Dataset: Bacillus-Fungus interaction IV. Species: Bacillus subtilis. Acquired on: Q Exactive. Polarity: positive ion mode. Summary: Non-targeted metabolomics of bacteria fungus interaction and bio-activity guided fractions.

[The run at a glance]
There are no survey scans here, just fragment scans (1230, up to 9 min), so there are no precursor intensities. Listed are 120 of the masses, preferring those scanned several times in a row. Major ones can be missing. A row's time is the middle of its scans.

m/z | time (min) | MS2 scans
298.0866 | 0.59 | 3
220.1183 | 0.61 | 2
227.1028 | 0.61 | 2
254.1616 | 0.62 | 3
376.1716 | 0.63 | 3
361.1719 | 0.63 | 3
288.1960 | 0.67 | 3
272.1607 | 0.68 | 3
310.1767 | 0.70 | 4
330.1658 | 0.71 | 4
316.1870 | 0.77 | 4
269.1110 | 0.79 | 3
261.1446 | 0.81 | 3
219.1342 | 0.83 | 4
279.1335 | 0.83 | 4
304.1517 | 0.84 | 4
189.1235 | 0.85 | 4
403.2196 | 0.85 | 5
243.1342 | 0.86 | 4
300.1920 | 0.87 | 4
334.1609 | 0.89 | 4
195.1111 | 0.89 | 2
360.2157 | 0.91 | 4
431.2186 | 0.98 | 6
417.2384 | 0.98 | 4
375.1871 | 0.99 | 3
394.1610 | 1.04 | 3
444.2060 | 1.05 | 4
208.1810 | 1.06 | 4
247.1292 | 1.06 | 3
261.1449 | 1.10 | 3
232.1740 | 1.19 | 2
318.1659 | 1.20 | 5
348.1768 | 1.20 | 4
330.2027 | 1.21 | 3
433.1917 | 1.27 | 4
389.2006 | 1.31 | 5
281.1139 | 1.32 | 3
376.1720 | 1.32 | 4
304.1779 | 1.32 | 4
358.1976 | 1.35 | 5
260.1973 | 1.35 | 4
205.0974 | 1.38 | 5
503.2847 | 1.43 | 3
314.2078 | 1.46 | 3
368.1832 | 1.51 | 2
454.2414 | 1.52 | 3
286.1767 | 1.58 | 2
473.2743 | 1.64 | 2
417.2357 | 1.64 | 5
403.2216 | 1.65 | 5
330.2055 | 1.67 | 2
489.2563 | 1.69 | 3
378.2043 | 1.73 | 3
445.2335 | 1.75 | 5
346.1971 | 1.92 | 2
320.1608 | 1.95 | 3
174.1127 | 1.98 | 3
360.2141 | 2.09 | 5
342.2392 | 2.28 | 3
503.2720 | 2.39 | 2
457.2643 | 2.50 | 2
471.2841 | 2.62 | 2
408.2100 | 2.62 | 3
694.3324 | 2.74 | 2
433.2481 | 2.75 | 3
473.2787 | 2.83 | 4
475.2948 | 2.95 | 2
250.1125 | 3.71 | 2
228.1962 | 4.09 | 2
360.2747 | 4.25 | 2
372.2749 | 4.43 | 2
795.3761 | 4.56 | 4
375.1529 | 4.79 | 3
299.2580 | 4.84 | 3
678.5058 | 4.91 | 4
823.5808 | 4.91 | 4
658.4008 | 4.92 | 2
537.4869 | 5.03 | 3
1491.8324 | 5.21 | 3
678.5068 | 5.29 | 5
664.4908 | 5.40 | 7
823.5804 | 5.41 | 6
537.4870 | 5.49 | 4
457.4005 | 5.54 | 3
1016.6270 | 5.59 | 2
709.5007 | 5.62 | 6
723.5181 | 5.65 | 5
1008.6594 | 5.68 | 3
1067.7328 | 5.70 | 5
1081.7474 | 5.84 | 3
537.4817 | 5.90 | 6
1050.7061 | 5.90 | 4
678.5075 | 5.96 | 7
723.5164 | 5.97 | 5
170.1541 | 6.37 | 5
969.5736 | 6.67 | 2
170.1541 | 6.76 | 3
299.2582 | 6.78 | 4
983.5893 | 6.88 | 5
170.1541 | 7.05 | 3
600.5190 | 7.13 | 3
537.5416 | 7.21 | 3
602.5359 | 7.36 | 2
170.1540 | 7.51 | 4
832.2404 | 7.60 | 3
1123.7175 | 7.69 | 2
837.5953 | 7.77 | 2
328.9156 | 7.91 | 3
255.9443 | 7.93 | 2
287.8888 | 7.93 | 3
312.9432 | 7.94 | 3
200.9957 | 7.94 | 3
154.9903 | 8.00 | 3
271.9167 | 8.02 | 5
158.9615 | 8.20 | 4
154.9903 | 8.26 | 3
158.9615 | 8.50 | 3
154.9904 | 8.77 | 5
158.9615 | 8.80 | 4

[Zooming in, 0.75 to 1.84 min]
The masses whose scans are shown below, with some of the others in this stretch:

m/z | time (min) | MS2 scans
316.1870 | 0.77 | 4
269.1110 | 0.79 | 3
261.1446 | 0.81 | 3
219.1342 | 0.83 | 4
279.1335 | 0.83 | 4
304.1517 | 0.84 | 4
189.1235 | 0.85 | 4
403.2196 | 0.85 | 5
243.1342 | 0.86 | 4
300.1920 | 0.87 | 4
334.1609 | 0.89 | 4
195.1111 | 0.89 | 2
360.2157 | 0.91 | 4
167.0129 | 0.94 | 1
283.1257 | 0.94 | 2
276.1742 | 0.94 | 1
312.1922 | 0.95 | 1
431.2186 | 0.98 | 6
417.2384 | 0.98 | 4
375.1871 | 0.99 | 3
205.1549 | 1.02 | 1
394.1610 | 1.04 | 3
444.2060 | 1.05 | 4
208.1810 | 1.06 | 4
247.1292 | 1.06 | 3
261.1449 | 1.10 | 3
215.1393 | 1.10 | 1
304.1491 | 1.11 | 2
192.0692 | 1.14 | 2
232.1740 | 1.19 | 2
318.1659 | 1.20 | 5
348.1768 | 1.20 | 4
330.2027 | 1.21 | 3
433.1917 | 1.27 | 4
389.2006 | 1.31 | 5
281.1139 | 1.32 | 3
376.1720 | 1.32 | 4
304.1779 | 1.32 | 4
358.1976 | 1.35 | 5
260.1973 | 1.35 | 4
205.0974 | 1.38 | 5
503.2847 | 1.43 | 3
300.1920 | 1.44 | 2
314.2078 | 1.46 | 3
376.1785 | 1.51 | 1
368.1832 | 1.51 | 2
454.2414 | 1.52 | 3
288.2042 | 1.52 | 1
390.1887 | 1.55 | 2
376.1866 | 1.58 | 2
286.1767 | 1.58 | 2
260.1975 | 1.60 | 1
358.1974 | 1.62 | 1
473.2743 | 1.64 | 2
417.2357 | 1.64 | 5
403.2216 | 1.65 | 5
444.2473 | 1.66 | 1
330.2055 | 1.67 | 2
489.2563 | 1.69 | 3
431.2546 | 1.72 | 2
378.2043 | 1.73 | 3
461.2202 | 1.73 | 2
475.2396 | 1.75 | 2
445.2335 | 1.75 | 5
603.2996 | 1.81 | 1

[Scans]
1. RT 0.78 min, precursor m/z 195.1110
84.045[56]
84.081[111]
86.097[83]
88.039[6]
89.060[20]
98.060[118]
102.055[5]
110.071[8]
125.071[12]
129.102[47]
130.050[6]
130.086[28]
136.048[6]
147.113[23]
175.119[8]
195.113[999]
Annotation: Ion formula probably C10H15N2O2+. Confidence 0.90.
Annotated peaks: 195.113: C10H15N2O2+ precursor | 130.086: C6H12NO2+ | 129.102: C6H13N2O+ | 125.071: C6H9N2O+ | 102.055: C4H8NO2+ | 98.060: C5H8NO+ | 88.039: C3H6NO2+ | 86.097: C5H12N+ | 84.081: C5H10N+ | 84.045: C4H6NO+

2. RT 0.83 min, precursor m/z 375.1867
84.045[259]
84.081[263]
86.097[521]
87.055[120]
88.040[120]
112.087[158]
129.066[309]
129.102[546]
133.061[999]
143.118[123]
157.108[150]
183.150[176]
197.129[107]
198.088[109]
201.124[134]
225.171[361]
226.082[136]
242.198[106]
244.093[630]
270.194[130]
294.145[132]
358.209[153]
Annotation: Tentatively Asp-Gln-Ile, CCC(C)C(NC(=O)C(CCC(N)=O)NC(=O)C(N)CC(=O)O)C(=O)O or a related isomer (C15H26N4O7, [M+H]+). Confidence 0.50.
Annotated peaks: 294.145: C14H20N3O4+ | 244.093: C9H14N3O5+ | 226.082: C9H12N3O4+ | 225.171: C11H21N4O+ | 201.124: C9H17N2O3+ | 198.088: C8H12N3O3+ | 197.129: C10H17N2O2+ | 183.150: C10H19N2O+ | 157.108: C6H13N4O+ | 143.118: C7H15N2O+ | 133.061: C4H9N2O3+ | 129.102: C6H13N2O+ | 129.066: C5H9N2O2+ | 112.087: C5H10N3+ | 88.040: C3H6NO2+ | 87.055: C3H7N2O+ | 86.097: C5H12N+ | 84.081: C5H10N+ | 84.045: C4H6NO+

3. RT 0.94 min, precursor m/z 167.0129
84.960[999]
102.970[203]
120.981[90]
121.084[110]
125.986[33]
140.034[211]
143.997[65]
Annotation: Probably not a sample metabolite as such: calcium adduct ion, CaC5H7N2O2+. Confidence 0.86.

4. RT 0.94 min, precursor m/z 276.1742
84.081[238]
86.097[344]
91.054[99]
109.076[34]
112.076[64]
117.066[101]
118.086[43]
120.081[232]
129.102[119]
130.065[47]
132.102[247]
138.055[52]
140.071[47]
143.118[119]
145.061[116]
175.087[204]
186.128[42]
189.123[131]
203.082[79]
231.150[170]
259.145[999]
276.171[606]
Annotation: Low-mass fragments fit 143.118 C7H15N2O+, 132.102 C6H14NO2+, 129.102 C6H13N2O+, 120.081 C8H10N+, 117.066 C4H9N2O2+, 112.076 C6H10NO+, 91.054 C7H7+, 86.097 C5H12N+, 84.081 C5H10N+. Formula: undetermined. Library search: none.

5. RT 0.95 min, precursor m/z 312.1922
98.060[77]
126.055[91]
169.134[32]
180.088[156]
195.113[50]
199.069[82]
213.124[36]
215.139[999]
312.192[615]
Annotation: [M+H]+ of C15H25N3O4; probably Pro-Pro-Val, CC(C)C(NC(=O)C1CCCN1C(=O)C1CCCN1)C(=O)O or a near isomer. Confidence 0.73. Likely class: Polypeptides.
Annotated peaks: 312.192: C15H26N3O4+ precursor | 215.139: C10H19N2O3+ | 195.113: C10H15N2O2+ | 126.055: C6H8NO2+ | 98.060: C5H8NO+

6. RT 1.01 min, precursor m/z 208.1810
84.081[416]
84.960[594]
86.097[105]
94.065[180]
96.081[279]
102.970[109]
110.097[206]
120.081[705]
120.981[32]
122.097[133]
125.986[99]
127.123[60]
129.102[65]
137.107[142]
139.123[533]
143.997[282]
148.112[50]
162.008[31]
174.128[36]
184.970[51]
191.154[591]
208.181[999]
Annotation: Neutral losses: NH3 to 191.154. Low-mass fragments fit 148.112 C10H14N+, 139.123 C8H15N2+, 137.107 C8H13N2+, 127.123 C7H15N2+, 122.097 C8H12N+, 120.081 C8H10N+, 110.097 C7H12N+, 96.081 C6H10N+, 94.065 C6H8N+, 86.097 C5H12N+, 84.081 C5H10N+. Formula: undetermined. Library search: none.

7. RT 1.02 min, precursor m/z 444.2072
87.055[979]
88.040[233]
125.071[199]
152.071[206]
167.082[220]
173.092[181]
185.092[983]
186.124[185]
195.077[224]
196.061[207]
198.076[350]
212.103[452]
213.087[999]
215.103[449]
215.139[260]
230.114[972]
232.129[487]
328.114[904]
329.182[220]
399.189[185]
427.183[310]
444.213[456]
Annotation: Low-mass fragments fit 173.092 C7H13N2O3+, 167.082 C8H11N2O2+, 152.071 C8H10NO2+, 125.071 C6H9N2O+, 88.040 C3H6NO2+, 87.055 C3H7N2O+. Formula: undetermined. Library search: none.

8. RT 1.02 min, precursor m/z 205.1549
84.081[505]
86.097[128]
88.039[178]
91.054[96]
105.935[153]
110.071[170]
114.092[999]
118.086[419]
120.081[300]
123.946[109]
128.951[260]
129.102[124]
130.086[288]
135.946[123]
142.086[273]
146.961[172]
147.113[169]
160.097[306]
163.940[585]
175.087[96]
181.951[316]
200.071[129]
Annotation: Ion formula probably C9H21N2O3+. Confidence 0.88.
Annotated peaks: 160.097: C7H14NO3+ | 147.113: C6H15N2O2+ | 142.086: C7H12NO2+ | 130.086: C6H12NO2+ | 129.102: C6H13N2O+ | 120.081: C8H10N+ | 118.086: C5H12NO2+ | 114.092: C6H12NO+ | 91.054: C7H7+ | 88.039: C3H6NO2+ | 86.097: C5H12N+ | 84.081: C5H10N+

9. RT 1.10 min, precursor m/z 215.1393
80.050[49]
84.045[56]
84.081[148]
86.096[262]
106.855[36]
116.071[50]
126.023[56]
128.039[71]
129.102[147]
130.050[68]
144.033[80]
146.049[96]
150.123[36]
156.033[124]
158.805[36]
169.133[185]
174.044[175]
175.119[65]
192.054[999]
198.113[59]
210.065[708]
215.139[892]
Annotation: Ion formula probably C10H19N2O3+. Possibly formed in the source. Some main peaks are unassigned, so the spectrum may be mixed.

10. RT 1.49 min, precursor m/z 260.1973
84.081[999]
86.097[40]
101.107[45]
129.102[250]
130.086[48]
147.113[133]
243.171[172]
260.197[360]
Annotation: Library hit: H-Lys-Leu-OH; C12H25N3O3; [M+H]+; C(=O)(O)C(CC(C)C)NC(=O)C(N)CCCCN. The isomer Lysyl-Isoleucine (CCC(C)C(NC(=O)C(N)CCCCN)C(=O)O) fits about as well. Class: Organic acids and derivatives / Carboxylic acids and derivatives.
Annotated peaks: 260.197: C12H26N3O3+ precursor | 243.171: C12H23N2O3+ | 147.113: C6H15N2O2+ | 130.086: C6H12NO2+ | 129.102: C6H13N2O+ | 101.107: C5H13N2+ | 86.097: C5H12N+ | 84.081: C5H10N+

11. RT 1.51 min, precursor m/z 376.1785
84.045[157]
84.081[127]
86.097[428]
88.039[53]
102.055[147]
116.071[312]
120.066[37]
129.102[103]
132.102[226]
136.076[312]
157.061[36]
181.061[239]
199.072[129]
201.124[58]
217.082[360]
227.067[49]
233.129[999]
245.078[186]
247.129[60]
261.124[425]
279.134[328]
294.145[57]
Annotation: Low-mass fragments fit 136.076 C8H10NO+, 132.102 C6H14NO2+, 116.071 C5H10NO2+, 102.055 C4H8NO2+, 88.039 C3H6NO2+, 86.097 C5H12N+, 84.081 C5H10N+, 84.045 C4H6NO+. Formula: undetermined. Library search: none.

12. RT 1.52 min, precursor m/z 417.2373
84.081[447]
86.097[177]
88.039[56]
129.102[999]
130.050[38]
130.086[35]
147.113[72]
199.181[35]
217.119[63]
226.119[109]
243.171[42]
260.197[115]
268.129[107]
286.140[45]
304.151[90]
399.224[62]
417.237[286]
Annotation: Ion C18H33N4O7+, likely [M+H]+ of C18H32N4O7; structure open. Confidence 0.99. Likely class: Polypeptides.
Annotated peaks: 417.237: C18H33N4O7+ precursor | 399.224: C18H31N4O6+ | 304.151: C12H22N3O6+ | 286.140: C12H20N3O5+ | 268.129: C12H18N3O4+ | 260.197: C12H26N3O3+ | 243.171: C12H23N2O3+ | 226.119: C10H16N3O3+ | 217.119: C9H17N2O4+ | 147.113: C6H15N2O2+ | 129.102: C6H13N2O+ | 88.039: C3H6NO2+ | 86.097: C5H12N+ | 84.081: C5H10N+

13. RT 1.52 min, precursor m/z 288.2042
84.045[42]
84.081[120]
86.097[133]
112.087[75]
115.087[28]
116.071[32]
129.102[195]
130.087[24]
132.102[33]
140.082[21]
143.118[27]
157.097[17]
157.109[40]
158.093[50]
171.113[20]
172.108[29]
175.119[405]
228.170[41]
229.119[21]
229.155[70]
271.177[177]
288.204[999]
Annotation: Level 3: C12H25N5O3 | [M+H]+ | isoleucylarginine or isomer | CCC(C)C(N)C(=O)NC(CCCN=C(N)N)C(=O)O. Belongs to Carboxylic acids and derivatives.
Annotated peaks: 288.204: C12H26N5O3+ precursor | 271.177: C12H23N4O3+ | 229.155: C11H21N2O3+ | 228.170: C11H22N3O2+ | 175.119: C6H15N4O2+ | 158.093: C6H12N3O2+ | 157.109: C6H13N4O+ | 157.097: C7H13N2O2+ | 143.118: C7H15N2O+ | 132.102: C6H14NO2+ | 130.087: C6H12NO2+ | 129.102: C6H13N2O+ | 116.071: C5H10NO2+ | 115.087: C5H11N2O+ | 112.087: C5H10N3+ | 86.097: C5H12N+ | 84.081: C5H10N+ | 84.045: C4H6NO+

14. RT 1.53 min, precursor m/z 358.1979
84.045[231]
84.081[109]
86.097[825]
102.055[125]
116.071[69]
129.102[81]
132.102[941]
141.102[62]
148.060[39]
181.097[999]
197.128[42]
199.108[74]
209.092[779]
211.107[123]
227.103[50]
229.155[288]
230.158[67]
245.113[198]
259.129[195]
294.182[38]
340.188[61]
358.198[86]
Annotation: Ion C16H28N3O6+, likely [M+H]+ of C16H27N3O6; structure open. Confidence 0.99. Likely class: Carboxylic acids and derivatives.
Annotated peaks: 358.198: C16H28N3O6+ precursor | 340.188: C16H26N3O5+ | 259.129: C11H19N2O5+ | 245.113: C10H17N2O5+ | 229.155: C11H21N2O3+ | 227.103: C10H15N2O4+ | 211.107: C10H15N2O3+ | 209.092: C10H13N2O3+ | 199.108: C9H15N2O3+ | 197.128: C10H17N2O2+ | 181.097: C9H13N2O2+ | 141.102: C7H13N2O+ | 132.102: C6H14NO2+ | 129.102: C6H13N2O+ | 116.071: C5H10NO2+ | 102.055: C4H8NO2+ | 86.097: C5H12N+ | 84.081: C5H10N+ | 84.045: C4H6NO+

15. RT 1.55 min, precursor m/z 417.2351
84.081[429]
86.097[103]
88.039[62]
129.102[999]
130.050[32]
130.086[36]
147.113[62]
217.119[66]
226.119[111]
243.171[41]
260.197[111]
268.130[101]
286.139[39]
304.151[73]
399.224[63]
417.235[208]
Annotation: Ion C18H33N4O7+, likely [M+H]+ of C18H32N4O7; structure open. Confidence 0.99. Likely class: Polypeptides.
Annotated peaks: 417.235: C18H33N4O7+ precursor | 399.224: C18H31N4O6+ | 304.151: C12H22N3O6+ | 268.130: C12H18N3O4+ | 260.197: C12H26N3O3+ | 243.171: C12H23N2O3+ | 226.119: C10H16N3O3+ | 217.119: C9H17N2O4+ | 147.113: C6H15N2O2+ | 129.102: C6H13N2O+ | 88.039: C3H6NO2+ | 86.097: C5H12N+ | 84.081: C5H10N+

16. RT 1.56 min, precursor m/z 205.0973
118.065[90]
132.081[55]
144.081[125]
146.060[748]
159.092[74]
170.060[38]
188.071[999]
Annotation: [M+H]+ of Tryptophan (C11H12N2O2); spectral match. NC(Cc1c[nH]c2ccccc12)C(=O)O The spectrum does not separate it from O=C(O)CNCc1c[nH]c2ccccc12. (Indoles and derivatives).
Annotated peaks: 188.071: C11H10NO2+ | 170.060: C11H8NO+ | 159.092: C10H11N2+ | 146.060: C9H8NO+ | 144.081: C10H10N+ | 132.081: C9H10N+ | 118.065: C8H8N+

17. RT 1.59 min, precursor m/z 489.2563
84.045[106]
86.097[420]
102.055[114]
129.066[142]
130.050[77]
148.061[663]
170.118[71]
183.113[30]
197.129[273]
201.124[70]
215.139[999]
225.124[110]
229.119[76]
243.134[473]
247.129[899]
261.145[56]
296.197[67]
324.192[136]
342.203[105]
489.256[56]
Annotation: Ion C21H37N4O9+, likely [M+H]+ of C21H36N4O9; structure open. Confidence 0.99. Likely class: Polypeptides.
Annotated peaks: 489.256: C21H37N4O9+ precursor | 342.203: C16H28N3O5+ | 324.192: C16H26N3O4+ | 296.197: C15H26N3O3+ | 261.145: C11H21N2O5+ | 247.129: C10H19N2O5+ | 243.134: C11H19N2O4+ | 229.119: C10H17N2O4+ | 225.124: C11H17N2O3+ | 215.139: C10H19N2O3+ | 201.124: C9H17N2O3+ | 197.129: C10H17N2O2+ | 170.118: C9H16NO2+ | 148.061: C5H10NO4+ | 130.050: C5H8NO3+ | 129.066: C5H9N2O2+ | 102.055: C4H8NO2+ | 86.097: C5H12N+ | 84.045: C4H6NO+

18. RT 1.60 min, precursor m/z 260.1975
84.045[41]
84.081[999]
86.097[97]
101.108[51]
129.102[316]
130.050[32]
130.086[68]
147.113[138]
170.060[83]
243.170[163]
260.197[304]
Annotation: [M+H]+, C12H25N3O3, CC(C)CC(NC(=O)C(N)CCCCN)C(=O)O, H-Lys-Leu-OH [level 2] Could also be Lysyl-Isoleucine (CCC(C)C(NC(=O)C(N)CCCCN)C(=O)O). Class: Organic acids and derivatives / Carboxylic acids and derivatives.
Annotated peaks: 260.197: C12H26N3O3+ precursor | 243.170: C12H23N2O3+ | 147.113: C6H15N2O2+ | 130.086: C6H12NO2+ | 130.050: C5H8NO3+ | 129.102: C6H13N2O+ | 101.108: C5H13N2+ | 86.097: C5H12N+ | 84.081: C5H10N+ | 84.045: C4H6NO+

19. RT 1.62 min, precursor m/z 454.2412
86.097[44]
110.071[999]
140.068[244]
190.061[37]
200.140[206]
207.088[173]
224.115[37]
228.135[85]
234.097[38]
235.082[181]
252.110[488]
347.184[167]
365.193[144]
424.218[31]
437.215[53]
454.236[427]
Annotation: Ion C19H32N7O6+, likely [M+H]+ of C19H31N7O6; structure open. Confidence 0.96. Likely class: Polypeptides.
Annotated peaks: 454.236: C19H32N7O6+ precursor | 437.215: C19H29N6O6+ | 365.193: C16H25N6O4+ | 347.184: C16H23N6O3+ | 252.110: C10H14N5O3+ | 235.082: C10H11N4O3+ | 228.135: C10H18N3O3+ | 207.088: C9H11N4O2+ | 200.140: C9H18N3O2+ | 110.071: C5H8N3+ | 86.097: C5H12N+
Structure candidates for C19H31N7O6 [M+H]+, most likely first: 16% CC(C)CC(NC(=O)C(CC(N)=O)NC(=O)C(N)Cc1cnc[nH]1)C(=O)NC(C)C(=O)O (in silico) | 6% CCC(C)C(NC(=O)C(CC(N)=O)NC(=O)C(N)Cc1cnc[nH]1)C(=O)NC(C)C(=O)O (in silico) | 78% not listed

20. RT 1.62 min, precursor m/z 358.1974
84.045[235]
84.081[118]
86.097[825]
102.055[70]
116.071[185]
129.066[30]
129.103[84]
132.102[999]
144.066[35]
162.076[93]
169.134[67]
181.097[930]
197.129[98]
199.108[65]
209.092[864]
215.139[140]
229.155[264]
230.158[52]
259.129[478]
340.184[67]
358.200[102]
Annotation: Ion C16H28N3O6+, likely [M+H]+ of C16H27N3O6; structure open. Confidence 1.00. Likely class: Carboxylic acids and derivatives.
Annotated peaks: 358.200: C16H28N3O6+ precursor | 259.129: C11H19N2O5+ | 229.155: C11H21N2O3+ | 215.139: C10H19N2O3+ | 209.092: C10H13N2O3+ | 199.108: C9H15N2O3+ | 197.129: C10H17N2O2+ | 181.097: C9H13N2O2+ | 169.134: C9H17N2O+ | 162.076: C6H12NO4+ | 132.102: C6H14NO2+ | 129.103: C6H13N2O+ | 116.071: C5H10NO2+ | 102.055: C4H8NO2+ | 86.097: C5H12N+ | 84.081: C5H10N+ | 84.045: C4H6NO+

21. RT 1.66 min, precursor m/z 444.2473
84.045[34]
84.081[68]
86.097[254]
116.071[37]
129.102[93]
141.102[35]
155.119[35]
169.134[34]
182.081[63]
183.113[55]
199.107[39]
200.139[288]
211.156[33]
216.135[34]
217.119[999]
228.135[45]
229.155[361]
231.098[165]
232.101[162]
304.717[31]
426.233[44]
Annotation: Low-mass fragments fit 129.102 C6H13N2O+, 86.097 C5H12N+, 84.081 C5H10N+. Formula: undetermined. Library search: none.

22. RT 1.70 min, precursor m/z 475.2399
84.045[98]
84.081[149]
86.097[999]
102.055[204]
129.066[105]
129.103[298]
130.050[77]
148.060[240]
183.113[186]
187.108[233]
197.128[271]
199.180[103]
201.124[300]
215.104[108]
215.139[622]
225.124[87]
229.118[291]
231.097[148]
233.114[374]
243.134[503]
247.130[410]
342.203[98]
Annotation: Ion C20H35N4O9+, likely [M+H]+ of C20H34N4O9; structure open. Confidence 0.97. Likely class: Polypeptides.
Annotated peaks: 342.203: C16H28N3O5+ | 247.130: C10H19N2O5+ | 243.134: C11H19N2O4+ | 233.114: C9H17N2O5+ | 231.097: C9H15N2O5+ | 229.118: C10H17N2O4+ | 225.124: C11H17N2O3+ | 215.139: C10H19N2O3+ | 215.104: C9H15N2O4+ | 201.124: C9H17N2O3+ | 199.180: C11H23N2O+ | 197.128: C10H17N2O2+ | 187.108: C8H15N2O3+ | 183.113: C9H15N2O2+ | 148.060: C5H10NO4+ | 130.050: C5H8NO3+ | 129.103: C6H13N2O+ | 129.066: C5H9N2O2+ | 102.055: C4H8NO2+ | 86.097: C5H12N+ | 84.081: C5H10N+ | 84.045: C4H6NO+

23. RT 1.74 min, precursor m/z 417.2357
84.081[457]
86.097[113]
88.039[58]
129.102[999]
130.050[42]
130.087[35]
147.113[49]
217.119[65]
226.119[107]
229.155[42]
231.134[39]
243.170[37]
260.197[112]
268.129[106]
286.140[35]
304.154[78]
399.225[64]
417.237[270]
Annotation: Ion C18H33N4O7+, likely [M+H]+ of C18H32N4O7; structure open. Confidence 0.99. Likely class: Polypeptides.
Annotated peaks: 417.237: C18H33N4O7+ precursor | 399.225: C18H31N4O6+ | 304.154: C17H22NO4+ | 268.129: C12H18N3O4+ | 260.197: C12H26N3O3+ | 229.155: C11H21N2O3+ | 226.119: C10H16N3O3+ | 217.119: C9H17N2O4+ | 147.113: C6H15N2O2+ | 130.050: C5H8NO3+ | 129.102: C6H13N2O+ | 88.039: C3H6NO2+ | 86.097: C5H12N+ | 84.081: C5H10N+

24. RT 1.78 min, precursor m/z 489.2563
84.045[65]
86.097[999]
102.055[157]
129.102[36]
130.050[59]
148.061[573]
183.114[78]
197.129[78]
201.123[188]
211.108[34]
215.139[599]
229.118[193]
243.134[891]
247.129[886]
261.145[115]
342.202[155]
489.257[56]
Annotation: Ion C21H37N4O9+, likely [M+H]+ of C21H36N4O9; structure open. Confidence 1.00. Likely class: Polypeptides.
Annotated peaks: 489.257: C21H37N4O9+ precursor | 342.202: C16H28N3O5+ | 261.145: C11H21N2O5+ | 247.129: C10H19N2O5+ | 243.134: C11H19N2O4+ | 229.118: C10H17N2O4+ | 215.139: C10H19N2O3+ | 201.123: C9H17N2O3+ | 197.129: C10H17N2O2+ | 183.114: C9H15N2O2+ | 148.061: C5H10NO4+ | 130.050: C5H8NO3+ | 102.055: C4H8NO2+ | 86.097: C5H12N+ | 84.045: C4H6NO+

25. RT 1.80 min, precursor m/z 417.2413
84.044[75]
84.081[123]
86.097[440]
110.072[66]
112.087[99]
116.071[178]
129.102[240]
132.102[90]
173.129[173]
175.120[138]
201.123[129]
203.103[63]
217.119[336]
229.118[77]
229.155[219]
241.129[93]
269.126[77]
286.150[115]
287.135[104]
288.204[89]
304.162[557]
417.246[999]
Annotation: Low-mass fragments fit 173.129 C8H17N2O2+, 132.102 C6H14NO2+, 129.102 C6H13N2O+, 116.071 C5H10NO2+, 112.087 C5H10N3+, 110.072 C5H8N3+, 86.097 C5H12N+, 84.081 C5H10N+, 84.044 C4H6NO+. Formula: undetermined. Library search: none.

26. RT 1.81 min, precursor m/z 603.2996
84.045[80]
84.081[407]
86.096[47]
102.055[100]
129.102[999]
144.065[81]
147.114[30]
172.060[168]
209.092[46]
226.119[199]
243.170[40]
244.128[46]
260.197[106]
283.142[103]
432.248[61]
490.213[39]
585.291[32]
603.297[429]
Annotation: Low-mass fragments fit 144.065 C6H10NO3+, 129.102 C6H13N2O+, 102.055 C4H8NO2+, 84.081 C5H10N+, 84.045 C4H6NO+. Tentative formulas, best first: C25H43N6O11+, score 0.24. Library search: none.

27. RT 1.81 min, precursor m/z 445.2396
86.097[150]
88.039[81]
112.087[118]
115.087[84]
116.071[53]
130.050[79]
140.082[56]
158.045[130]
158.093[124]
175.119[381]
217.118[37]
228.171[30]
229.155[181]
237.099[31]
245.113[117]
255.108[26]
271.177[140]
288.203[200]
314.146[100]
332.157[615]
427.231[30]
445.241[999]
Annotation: Low-mass fragments fit 158.093 C6H12N3O2+, 140.082 C6H10N3O+, 130.050 C5H8NO3+, 116.071 C5H10NO2+, 115.087 C5H11N2O+, 112.087 C5H10N3+, 88.039 C3H6NO2+, 86.097 C5H12N+. Formula: undetermined. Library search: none.

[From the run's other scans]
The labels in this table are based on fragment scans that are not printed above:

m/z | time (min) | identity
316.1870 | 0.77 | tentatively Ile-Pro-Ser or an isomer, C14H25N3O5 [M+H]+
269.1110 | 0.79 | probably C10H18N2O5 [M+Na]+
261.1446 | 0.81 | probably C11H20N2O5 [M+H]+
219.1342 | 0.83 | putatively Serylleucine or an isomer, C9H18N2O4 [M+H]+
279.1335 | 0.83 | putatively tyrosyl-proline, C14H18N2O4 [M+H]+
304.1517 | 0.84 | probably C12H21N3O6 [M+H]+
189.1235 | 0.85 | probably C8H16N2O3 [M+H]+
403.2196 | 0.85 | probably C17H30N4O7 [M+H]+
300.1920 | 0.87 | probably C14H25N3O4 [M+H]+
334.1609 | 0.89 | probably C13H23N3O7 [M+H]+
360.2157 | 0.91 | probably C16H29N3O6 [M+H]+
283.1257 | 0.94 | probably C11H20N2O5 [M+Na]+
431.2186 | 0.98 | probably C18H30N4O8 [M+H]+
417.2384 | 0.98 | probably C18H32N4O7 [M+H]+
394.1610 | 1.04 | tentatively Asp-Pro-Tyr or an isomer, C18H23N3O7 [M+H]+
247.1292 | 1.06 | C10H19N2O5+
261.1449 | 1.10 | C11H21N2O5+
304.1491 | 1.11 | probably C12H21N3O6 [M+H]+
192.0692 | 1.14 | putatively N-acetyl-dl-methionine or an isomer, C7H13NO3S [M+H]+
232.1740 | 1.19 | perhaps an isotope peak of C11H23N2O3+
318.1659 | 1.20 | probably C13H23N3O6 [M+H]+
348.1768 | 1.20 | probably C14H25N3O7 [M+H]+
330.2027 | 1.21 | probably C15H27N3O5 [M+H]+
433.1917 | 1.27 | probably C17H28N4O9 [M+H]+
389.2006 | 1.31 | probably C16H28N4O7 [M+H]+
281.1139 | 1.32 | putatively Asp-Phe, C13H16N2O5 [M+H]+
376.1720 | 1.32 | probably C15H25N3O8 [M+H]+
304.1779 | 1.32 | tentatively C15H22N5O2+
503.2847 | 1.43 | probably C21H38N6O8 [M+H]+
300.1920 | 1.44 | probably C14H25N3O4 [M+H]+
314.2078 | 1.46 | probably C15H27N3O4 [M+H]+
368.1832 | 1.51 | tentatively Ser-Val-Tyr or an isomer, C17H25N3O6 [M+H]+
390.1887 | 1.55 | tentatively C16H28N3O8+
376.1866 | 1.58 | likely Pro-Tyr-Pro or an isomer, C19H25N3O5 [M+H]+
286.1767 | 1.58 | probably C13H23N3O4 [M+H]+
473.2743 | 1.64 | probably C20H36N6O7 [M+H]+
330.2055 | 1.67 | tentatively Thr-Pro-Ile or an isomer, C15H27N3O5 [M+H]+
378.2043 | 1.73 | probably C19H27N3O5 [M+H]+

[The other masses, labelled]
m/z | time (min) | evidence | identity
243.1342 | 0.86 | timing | probably [M+H-H2O]+ of the molecule that gives 261.1446 (C11H20N2O5)
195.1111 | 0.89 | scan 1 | tentatively C10H15N2O2+
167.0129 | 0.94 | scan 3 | probably a calcium adduct ion
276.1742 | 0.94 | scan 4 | not assigned
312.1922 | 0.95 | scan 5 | likely Pro-Pro-Val or an isomer, C15H25N3O4 [M+H]+
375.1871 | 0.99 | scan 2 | tentatively Asp-Gln-Ile or an isomer, C15H26N4O7 [M+H]+
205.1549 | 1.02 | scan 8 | tentatively C9H21N2O3+
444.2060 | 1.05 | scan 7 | not assigned
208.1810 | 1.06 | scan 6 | not assigned
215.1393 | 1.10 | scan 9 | tentatively C10H19N2O3+ (the spectrum may be mixed)
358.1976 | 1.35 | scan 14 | probably C16H27N3O6 [M+H]+
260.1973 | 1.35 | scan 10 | putatively H-Lys-Leu-OH or an isomer, C12H25N3O3 [M+H]+
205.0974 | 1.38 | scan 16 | putatively Tryptophan or an isomer, C11H12N2O2 [M+H]+
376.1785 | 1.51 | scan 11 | not assigned
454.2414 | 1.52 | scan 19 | probably C19H31N7O6 [M+H]+
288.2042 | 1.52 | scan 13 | tentatively isoleucylarginine or an isomer, C12H25N5O3 [M+H]+
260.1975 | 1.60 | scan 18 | putatively H-Lys-Leu-OH or an isomer, C12H25N3O3 [M+H]+
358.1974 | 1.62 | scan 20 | probably C16H27N3O6 [M+H]+
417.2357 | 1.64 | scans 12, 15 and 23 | probably C18H32N4O7 [M+H]+
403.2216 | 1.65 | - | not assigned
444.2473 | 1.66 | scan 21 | not assigned
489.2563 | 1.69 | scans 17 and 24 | probably C21H36N4O9 [M+H]+
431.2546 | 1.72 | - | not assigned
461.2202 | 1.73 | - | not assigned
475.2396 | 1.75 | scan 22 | probably C20H34N4O9 [M+H]+
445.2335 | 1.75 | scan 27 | not assigned
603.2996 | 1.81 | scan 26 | not assigned

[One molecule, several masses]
- At 0.81 min, 2 masses probably come from one molecule, C11H20N2O5: 261.1446 [M+H]+ and 243.1342 [M+H-H2O]+.